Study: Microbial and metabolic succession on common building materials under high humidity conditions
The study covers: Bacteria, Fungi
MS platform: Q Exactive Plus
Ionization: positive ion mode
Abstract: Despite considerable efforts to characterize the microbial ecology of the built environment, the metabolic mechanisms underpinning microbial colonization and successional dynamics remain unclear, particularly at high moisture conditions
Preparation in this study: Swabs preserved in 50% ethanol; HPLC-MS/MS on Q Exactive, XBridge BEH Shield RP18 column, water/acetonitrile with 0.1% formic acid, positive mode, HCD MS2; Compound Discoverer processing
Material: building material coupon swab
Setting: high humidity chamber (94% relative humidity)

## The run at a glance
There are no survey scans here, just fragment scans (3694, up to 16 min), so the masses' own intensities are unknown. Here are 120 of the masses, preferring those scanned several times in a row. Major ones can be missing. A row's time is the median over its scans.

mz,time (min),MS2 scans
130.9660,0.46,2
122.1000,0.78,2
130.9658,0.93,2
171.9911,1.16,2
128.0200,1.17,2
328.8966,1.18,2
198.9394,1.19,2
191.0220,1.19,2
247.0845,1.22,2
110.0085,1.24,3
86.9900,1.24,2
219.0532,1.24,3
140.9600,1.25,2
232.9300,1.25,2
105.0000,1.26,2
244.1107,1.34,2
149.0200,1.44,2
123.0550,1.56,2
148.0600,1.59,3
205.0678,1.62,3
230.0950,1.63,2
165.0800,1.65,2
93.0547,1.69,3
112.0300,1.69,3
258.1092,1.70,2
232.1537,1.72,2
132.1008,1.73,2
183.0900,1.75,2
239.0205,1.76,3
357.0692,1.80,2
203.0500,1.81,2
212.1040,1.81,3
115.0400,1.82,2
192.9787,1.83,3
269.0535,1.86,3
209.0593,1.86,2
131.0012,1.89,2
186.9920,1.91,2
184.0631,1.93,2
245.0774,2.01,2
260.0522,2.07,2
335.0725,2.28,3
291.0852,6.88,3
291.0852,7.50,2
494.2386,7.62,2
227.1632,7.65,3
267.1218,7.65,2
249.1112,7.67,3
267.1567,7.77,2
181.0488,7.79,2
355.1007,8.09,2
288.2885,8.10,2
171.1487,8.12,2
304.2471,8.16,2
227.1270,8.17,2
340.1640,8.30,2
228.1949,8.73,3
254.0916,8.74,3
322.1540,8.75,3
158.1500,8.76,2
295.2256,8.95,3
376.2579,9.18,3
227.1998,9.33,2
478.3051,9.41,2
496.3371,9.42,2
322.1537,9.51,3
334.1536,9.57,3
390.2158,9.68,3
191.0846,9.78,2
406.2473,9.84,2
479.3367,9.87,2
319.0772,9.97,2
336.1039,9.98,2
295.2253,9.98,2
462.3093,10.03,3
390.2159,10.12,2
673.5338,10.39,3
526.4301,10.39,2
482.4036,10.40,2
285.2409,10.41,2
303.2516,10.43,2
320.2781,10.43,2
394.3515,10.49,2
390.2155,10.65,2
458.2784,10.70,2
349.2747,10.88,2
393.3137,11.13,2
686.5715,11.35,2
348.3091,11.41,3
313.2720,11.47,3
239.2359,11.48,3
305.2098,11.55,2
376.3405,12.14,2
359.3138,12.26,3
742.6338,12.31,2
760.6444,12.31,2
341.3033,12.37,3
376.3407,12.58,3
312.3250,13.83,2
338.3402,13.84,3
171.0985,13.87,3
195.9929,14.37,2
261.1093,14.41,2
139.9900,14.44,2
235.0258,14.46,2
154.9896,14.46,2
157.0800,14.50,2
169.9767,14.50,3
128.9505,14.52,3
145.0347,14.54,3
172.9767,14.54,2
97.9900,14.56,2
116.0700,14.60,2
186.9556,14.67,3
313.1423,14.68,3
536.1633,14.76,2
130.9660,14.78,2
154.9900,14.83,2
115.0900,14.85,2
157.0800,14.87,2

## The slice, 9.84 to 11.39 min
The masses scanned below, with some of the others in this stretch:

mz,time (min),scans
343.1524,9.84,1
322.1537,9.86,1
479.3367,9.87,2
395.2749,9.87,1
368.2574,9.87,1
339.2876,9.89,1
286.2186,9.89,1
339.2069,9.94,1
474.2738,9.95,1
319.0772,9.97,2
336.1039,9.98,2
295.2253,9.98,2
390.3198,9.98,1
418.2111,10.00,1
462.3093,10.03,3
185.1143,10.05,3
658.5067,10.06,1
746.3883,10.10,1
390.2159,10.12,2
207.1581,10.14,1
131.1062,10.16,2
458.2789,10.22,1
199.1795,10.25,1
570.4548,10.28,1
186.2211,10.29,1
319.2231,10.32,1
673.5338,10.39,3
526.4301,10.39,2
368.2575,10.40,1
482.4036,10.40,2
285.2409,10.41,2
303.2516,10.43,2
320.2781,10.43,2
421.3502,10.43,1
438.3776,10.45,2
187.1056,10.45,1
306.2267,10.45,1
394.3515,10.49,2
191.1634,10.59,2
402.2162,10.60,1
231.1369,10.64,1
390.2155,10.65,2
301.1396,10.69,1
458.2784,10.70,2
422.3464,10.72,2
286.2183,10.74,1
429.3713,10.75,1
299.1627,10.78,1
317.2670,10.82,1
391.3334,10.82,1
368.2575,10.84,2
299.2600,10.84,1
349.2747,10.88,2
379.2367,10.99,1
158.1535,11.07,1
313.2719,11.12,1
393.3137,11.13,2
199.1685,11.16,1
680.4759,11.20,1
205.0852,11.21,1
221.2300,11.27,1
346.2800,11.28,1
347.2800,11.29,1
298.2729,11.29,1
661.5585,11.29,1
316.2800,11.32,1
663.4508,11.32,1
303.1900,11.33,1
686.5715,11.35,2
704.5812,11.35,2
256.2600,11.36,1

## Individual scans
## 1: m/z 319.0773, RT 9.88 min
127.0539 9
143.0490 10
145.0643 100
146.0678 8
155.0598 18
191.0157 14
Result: Peaks explained: 191.0157 C10H7O2S+, 145.0643 C10H9O+, 143.0490 C10H7O+, 127.0539 C10H7+. Ion C20H15O2S+, likely [M+H]+ of C20H14O2S; structure open. Likely class: Naphthalenes.
Chance of each structure for C20H14O2S [M+H]+: 0.18 2-naphthalen-2-ylsulfonylnaphthalene, O=S(=O)(c1ccc2ccccc2c1)c1ccc2ccccc2c1; 0.15 1-naphthalen-1-ylsulfonylnaphthalene, O=S(=O)(c1cccc2ccccc12)c1cccc2ccccc12; 0.10 2-naphthalen-1-ylsulfonylnaphthalene, O=S(=O)(c1ccc2ccccc2c1)c1cccc2ccccc12; 0.57 something else

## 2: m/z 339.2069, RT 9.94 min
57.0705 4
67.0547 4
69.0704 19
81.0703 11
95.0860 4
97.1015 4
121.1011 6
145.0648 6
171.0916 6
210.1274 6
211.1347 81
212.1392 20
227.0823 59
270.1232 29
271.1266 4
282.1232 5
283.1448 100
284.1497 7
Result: Tentative composition C24H28Na+. This ion alone may not settle the call.

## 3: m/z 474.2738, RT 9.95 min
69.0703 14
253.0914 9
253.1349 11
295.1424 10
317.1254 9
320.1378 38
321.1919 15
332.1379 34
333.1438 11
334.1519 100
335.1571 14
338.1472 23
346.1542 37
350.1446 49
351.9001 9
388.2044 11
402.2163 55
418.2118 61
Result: Fragment formulas: 418.2118 C25H28N3O3+, 402.2163 C25H28N3O2+, 346.1542 C21H20N3O2+, 320.1378 C19H18N3O2+. Ion C29H36N3O3+, likely [M+H]+ of C29H35N3O3; structure open.

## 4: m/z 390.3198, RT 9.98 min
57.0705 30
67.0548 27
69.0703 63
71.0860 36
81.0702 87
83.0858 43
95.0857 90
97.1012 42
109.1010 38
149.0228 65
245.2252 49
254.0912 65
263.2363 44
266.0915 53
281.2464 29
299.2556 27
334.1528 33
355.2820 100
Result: Assigned product ions: 355.2820 C21H39O4+, 263.2363 C18H31O+, 245.2252 C18H29+, 95.0857 C7H11+, 81.0702 C6H9+, 69.0703 C5H9+. Ion C21H44NO5+, likely [M+NH4]+ of C21H40O5; structure open.

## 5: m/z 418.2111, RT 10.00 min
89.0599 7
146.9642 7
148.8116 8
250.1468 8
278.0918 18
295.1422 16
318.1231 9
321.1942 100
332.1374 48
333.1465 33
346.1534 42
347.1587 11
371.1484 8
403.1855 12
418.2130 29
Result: Formula candidates: C25H28N3O3+ 0.55. If right, neutral C25H27N3O3, [M+H]+. Under C25H28N3O3+: fragment formulas: 332.1374 C20H18N3O2+, 321.1942 C21H25N2O+.

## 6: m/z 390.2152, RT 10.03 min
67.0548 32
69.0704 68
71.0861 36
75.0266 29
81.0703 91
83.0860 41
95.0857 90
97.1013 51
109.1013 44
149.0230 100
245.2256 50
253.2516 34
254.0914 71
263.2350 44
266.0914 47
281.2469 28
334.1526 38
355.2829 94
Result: Ion C24H28N3O2+, likely [M+H]+ of C24H27N3O2; structure open. This scan alone may not settle the call.

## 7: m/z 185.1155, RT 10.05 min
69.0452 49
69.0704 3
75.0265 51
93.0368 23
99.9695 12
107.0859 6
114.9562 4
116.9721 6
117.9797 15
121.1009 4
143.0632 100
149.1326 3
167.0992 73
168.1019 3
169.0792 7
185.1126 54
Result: Not annotated.

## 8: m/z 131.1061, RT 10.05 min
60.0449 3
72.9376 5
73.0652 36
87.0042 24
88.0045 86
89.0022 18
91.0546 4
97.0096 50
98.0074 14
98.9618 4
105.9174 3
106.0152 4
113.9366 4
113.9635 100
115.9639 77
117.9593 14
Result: Ion C7H15O2+, likely [M+H]+ of C7H14O2; structure open. Some main peaks are unassigned, so the spectrum may be mixed.

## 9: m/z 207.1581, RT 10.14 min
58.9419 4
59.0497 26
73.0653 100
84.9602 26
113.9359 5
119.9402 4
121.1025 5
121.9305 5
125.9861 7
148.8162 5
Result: Ion C10H23O4+, likely [M+H]+ of C10H22O4; structure open. This scan alone may not settle the call.
Chance of each structure for C10H22O4 [M+H]+: 0.31 COCC(C)OCC(C)OCC(C)O; 0.69 something else

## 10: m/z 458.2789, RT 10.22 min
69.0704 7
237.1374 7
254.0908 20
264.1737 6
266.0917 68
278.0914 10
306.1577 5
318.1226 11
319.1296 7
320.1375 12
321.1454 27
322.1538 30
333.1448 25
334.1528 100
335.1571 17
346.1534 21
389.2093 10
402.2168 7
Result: Assigned product ions: 334.1528 C20H20N3O2+, 266.0917 C15H12N3O2+. Ion C29H36N3O2+, likely [M+H]+ of C29H35N3O2; structure open. Likely class: Indoles and derivatives.
Chance of each structure for C29H35N3O2 [M+H]+: 0.09 C=CC(C)(C)c1[nH]c2c(CC=C(C)C)cc(CC=C(C)C)cc2c1C=c1nc(O)c(=C)[nH]c1=O; 0.03 C=CC(C)(C)c1[nH]c2ccc(CC=C(C)C)c(CC=C(C)C)c2c1C=c1nc(O)c(=C)[nH]c1=O; 0.88 something else

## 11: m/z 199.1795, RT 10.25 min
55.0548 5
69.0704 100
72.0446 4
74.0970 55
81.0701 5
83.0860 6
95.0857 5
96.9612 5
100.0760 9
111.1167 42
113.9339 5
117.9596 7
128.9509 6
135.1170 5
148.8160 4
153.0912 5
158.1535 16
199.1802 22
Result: Tentative composition C11H23N2O+. The call may need more than this one scan.

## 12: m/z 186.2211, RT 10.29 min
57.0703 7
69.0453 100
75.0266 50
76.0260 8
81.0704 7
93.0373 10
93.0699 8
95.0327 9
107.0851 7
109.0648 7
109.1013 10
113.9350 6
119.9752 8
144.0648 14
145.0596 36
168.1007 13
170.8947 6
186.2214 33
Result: Tentative composition C12H28N+. This scan alone may not settle the call. Some main peaks are unassigned, so the spectrum may be mixed.

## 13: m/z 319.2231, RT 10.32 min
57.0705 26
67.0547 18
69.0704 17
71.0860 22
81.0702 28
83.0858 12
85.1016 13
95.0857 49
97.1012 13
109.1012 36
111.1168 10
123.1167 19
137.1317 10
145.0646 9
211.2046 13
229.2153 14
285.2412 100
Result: The ion is C18H32NaO3+. This ion alone may not settle the call.

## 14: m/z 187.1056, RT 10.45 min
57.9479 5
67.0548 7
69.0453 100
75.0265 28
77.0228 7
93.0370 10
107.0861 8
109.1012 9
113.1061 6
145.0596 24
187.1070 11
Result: Precursor loses C3H6 to 145.0596. By mass alone: 145.0596 C5H9N2O3+, 113.1061 C6H13N2+, 77.0228 C2H5O3+.

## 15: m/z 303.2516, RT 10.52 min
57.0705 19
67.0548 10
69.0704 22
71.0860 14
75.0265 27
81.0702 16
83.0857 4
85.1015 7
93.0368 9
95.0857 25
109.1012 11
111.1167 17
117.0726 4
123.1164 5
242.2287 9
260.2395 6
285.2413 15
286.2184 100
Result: Fragment formulas: 111.1167 C8H15+, 95.0857 C7H11+, 69.0704 C5H9+, 57.0705 C4H9+. The ion is C17H35O4+. Likely class: Glycerolipids.

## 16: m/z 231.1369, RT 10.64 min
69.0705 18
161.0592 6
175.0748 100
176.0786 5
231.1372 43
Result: Ion C15H19O2+, likely [M+H]+ of C15H18O2; structure open.

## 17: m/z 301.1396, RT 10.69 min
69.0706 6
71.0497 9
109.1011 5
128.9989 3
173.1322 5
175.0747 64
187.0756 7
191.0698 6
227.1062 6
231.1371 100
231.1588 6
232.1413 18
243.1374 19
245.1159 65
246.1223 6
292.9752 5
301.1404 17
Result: Assigned product ions: 243.1374 C16H19O2+, 231.1371 C15H19O2+, 175.0747 C11H11O2+, 71.0497 C4H7O+. Ion C16H22NaO4+, likely [M+Na]+ of C16H22O4; structure open.

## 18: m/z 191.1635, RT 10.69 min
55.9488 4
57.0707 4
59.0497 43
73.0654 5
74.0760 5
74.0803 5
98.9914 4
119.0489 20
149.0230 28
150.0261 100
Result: Tentative composition C10H23O3+. Some main peaks are unassigned, so the spectrum may be mixed.

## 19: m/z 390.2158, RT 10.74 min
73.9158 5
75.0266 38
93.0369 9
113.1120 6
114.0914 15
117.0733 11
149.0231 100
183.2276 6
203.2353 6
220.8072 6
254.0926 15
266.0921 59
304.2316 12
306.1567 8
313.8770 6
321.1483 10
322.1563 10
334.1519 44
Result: The ion is C24H28N3O2+. This scan alone may not settle the call.

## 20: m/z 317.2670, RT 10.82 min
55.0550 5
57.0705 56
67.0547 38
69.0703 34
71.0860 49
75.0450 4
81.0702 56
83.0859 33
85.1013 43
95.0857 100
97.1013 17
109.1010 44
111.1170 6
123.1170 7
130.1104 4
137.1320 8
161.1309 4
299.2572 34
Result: Assigned product ions: 95.0857 C7H11+, 81.0702 C6H9+, 57.0705 C4H9+. A weak lead: MG 15:0, C18H36O4, [M+H]+.

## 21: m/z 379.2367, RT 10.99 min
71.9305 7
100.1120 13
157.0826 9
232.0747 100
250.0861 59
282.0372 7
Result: Assigned ions: 250.0861 C16H12NO2+, 100.1120 C6H14N+. Tentative composition C24H31N2O2+. Some main peaks are unassigned, so the spectrum may be mixed.

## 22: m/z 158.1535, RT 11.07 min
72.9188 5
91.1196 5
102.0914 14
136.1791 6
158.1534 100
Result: Ion C9H20NO+, likely [M+H]+ of C9H19NO; structure open.

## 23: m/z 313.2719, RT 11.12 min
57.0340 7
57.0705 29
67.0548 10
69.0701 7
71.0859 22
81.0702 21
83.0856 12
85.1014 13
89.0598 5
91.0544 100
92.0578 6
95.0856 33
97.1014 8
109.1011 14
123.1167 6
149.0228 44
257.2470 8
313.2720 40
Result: A weak lead: MG 16:0, C19H38O4, [M+H-H2O]+.

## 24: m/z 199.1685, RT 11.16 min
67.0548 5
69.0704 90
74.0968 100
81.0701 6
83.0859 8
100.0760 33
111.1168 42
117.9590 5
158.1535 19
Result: Assigned product ions: 111.1168 C8H15+, 83.0859 C6H11+, 81.0701 C6H9+, 69.0704 C5H9+, 67.0548 C5H7+. Ion C12H23O2+, likely [M+H]+ of C12H22O2; structure open.

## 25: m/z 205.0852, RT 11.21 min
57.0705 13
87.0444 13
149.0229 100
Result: Assigned product ions: 149.0229 C8H5O3+, 87.0444 C4H7O2+. [M+H-H2O]+ of C12H14O4; best candidate, uncertain: Monobutyl phthalate, CCCCOC(=O)c1ccccc1C(=O)O.
Chance of each structure for C12H14O4 [M+H-H2O]+: 0.66 Monobutyl phthalate, CCCCOC(=O)c1ccccc1C(=O)O; 0.34 something else

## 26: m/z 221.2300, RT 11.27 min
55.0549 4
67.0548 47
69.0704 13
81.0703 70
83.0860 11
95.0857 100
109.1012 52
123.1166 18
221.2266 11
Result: Not annotated.

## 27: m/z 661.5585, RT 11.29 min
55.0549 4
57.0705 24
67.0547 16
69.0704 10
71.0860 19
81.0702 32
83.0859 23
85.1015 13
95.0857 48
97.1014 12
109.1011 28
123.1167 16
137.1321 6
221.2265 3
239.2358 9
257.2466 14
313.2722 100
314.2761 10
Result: Fragment formulas: 313.2722 C19H37O3+, 109.1011 C8H13+, 95.0857 C7H11+, 81.0702 C6H9+. Tentative composition C38H77O8+.

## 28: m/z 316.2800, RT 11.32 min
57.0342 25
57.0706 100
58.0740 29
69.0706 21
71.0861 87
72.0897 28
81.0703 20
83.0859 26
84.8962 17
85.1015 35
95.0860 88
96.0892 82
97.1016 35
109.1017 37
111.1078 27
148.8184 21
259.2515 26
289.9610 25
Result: By mass alone: 109.1017 C8H13+, 95.0860 C7H11+, 85.1015 C6H13+, 71.0861 C5H11+, 57.0706 C4H9+.

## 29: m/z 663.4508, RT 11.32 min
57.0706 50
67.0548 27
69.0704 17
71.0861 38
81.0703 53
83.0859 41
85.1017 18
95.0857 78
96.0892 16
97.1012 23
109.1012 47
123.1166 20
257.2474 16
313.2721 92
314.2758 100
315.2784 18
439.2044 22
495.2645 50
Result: Tentative composition C42H64O4P+. This scan alone may not settle the call.
Chance of each structure for C42H63O4P [M+H]+: 0.20 Tris(2,4-di-tert-butylphenyl)phosphate, CC(C)(C)c1ccc(OP(=O)(Oc2ccc(C(C)(C)C)cc2C(C)(C)C)Oc2ccc(C(C)(C)C)cc2C(C)(C)C)c(C(C)(C)C)c1; 0.80 something else

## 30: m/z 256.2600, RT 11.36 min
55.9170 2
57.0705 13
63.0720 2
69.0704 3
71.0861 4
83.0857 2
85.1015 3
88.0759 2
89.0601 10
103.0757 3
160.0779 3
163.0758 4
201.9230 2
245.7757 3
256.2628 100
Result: Assigned product ions: 71.0861 C5H11+, 57.0705 C4H9+. Ion C16H34NO+, likely [M+H]+ of C16H33NO; structure open.

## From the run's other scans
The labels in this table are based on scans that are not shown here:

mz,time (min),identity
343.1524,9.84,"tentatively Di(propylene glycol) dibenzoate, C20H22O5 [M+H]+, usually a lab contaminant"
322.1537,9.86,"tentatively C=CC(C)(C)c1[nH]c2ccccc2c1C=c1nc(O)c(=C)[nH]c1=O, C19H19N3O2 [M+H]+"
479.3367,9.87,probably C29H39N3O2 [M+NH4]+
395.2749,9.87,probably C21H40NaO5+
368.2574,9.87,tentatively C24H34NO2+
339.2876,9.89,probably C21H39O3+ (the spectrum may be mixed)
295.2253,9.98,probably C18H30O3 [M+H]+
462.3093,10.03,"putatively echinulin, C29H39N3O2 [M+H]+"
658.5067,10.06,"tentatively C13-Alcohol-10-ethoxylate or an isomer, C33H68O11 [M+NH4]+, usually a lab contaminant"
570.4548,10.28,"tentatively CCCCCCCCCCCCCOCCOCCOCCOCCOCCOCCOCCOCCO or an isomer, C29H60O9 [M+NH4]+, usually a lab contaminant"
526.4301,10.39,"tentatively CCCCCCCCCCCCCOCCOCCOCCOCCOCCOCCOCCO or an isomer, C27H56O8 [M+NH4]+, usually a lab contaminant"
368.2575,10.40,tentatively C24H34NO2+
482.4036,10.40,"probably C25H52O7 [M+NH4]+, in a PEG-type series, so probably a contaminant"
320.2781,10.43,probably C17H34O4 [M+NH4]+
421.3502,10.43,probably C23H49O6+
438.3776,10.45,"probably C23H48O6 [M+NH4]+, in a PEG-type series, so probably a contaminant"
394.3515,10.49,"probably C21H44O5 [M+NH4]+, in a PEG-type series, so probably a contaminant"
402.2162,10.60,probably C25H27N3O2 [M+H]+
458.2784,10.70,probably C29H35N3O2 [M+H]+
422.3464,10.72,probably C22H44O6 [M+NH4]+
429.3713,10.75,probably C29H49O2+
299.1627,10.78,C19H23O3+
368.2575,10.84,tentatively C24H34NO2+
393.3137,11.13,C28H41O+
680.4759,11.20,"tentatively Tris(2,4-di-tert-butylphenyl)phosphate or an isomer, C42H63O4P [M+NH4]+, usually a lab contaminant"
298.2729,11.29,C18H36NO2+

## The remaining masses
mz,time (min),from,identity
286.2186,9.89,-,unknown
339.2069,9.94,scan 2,tentatively C24H28Na+
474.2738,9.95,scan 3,probably C29H35N3O3 [M+H]+
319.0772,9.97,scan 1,probably C20H14O2S [M+H]+
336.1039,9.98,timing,probably [M+NH4]+ of the molecule that gives 319.0772 (C20H14O2S)
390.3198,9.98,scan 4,probably C21H40O5 [M+NH4]+
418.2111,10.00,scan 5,unknown
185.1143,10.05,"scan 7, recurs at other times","unknown (perhaps background, or a peak's tail)"
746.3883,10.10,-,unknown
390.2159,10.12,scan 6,probably C24H27N3O2 [M+H]+
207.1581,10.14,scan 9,probably C10H22O4 [M+H]+
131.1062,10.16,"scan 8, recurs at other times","probably C7H14O2 [M+H]+ (the spectrum may be mixed) (perhaps background, or a peak's tail)"
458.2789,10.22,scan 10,probably C29H35N3O2 [M+H]+
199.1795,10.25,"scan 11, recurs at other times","tentatively C11H23N2O+ (perhaps background, or a peak's tail)"
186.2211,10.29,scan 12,tentatively C12H28N+ (the spectrum may be mixed)
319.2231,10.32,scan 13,probably C18H32NaO3+
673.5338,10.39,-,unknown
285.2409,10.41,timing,probably [M+H-H2O]+ of the molecule that gives 320.2781 (C17H34O4)
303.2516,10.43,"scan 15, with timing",probably [M+H]+ of the molecule that gives 320.2781 (C17H34O4)
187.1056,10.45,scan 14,unknown
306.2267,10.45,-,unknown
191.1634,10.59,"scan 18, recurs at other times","tentatively C10H23O3+ (the spectrum may be mixed) (perhaps background, or a peak's tail)"
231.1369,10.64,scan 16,probably C15H18O2 [M+H]+
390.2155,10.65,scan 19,probably C24H28N3O2+
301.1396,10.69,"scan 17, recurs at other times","probably C16H22O4 [M+Na]+ (perhaps background, or a peak's tail)"
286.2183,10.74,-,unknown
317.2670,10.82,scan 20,"tentatively MG 15:0, C18H36O4 [M+H]+"
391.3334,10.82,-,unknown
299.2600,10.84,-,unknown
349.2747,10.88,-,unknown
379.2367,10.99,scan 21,tentatively C24H31N2O2+ (the spectrum may be mixed)
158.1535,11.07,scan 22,probably C9H19NO [M+H]+
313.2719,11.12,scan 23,"tentatively MG 16:0, C19H38O4 [M+H-H2O]+"
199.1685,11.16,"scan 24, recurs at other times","probably C12H22O2 [M+H]+ (perhaps background, or a peak's tail)"
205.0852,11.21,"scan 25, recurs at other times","tentatively Monobutyl phthalate, C12H14O4 [M+H-H2O]+, usually a lab contaminant (perhaps background, or a peak's tail)"
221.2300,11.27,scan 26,unknown
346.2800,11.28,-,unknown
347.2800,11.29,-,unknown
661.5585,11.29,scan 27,tentatively C38H77O8+
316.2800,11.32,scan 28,unknown
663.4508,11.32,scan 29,tentatively C42H64O4P+
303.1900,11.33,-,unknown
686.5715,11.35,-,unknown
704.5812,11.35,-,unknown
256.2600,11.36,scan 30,probably C16H33NO [M+H]+

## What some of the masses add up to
- At 9.97 min, 2 masses probably come from one molecule, C20H14O2S: 319.0772 [M+H]+ and 336.1039 [M+NH4]+.
- At 10.43 min, 3 masses probably come from one molecule, C17H34O4: 320.2781 [M+NH4]+, 303.2516 [M+H]+ and 285.2409 [M+H-H2O]+.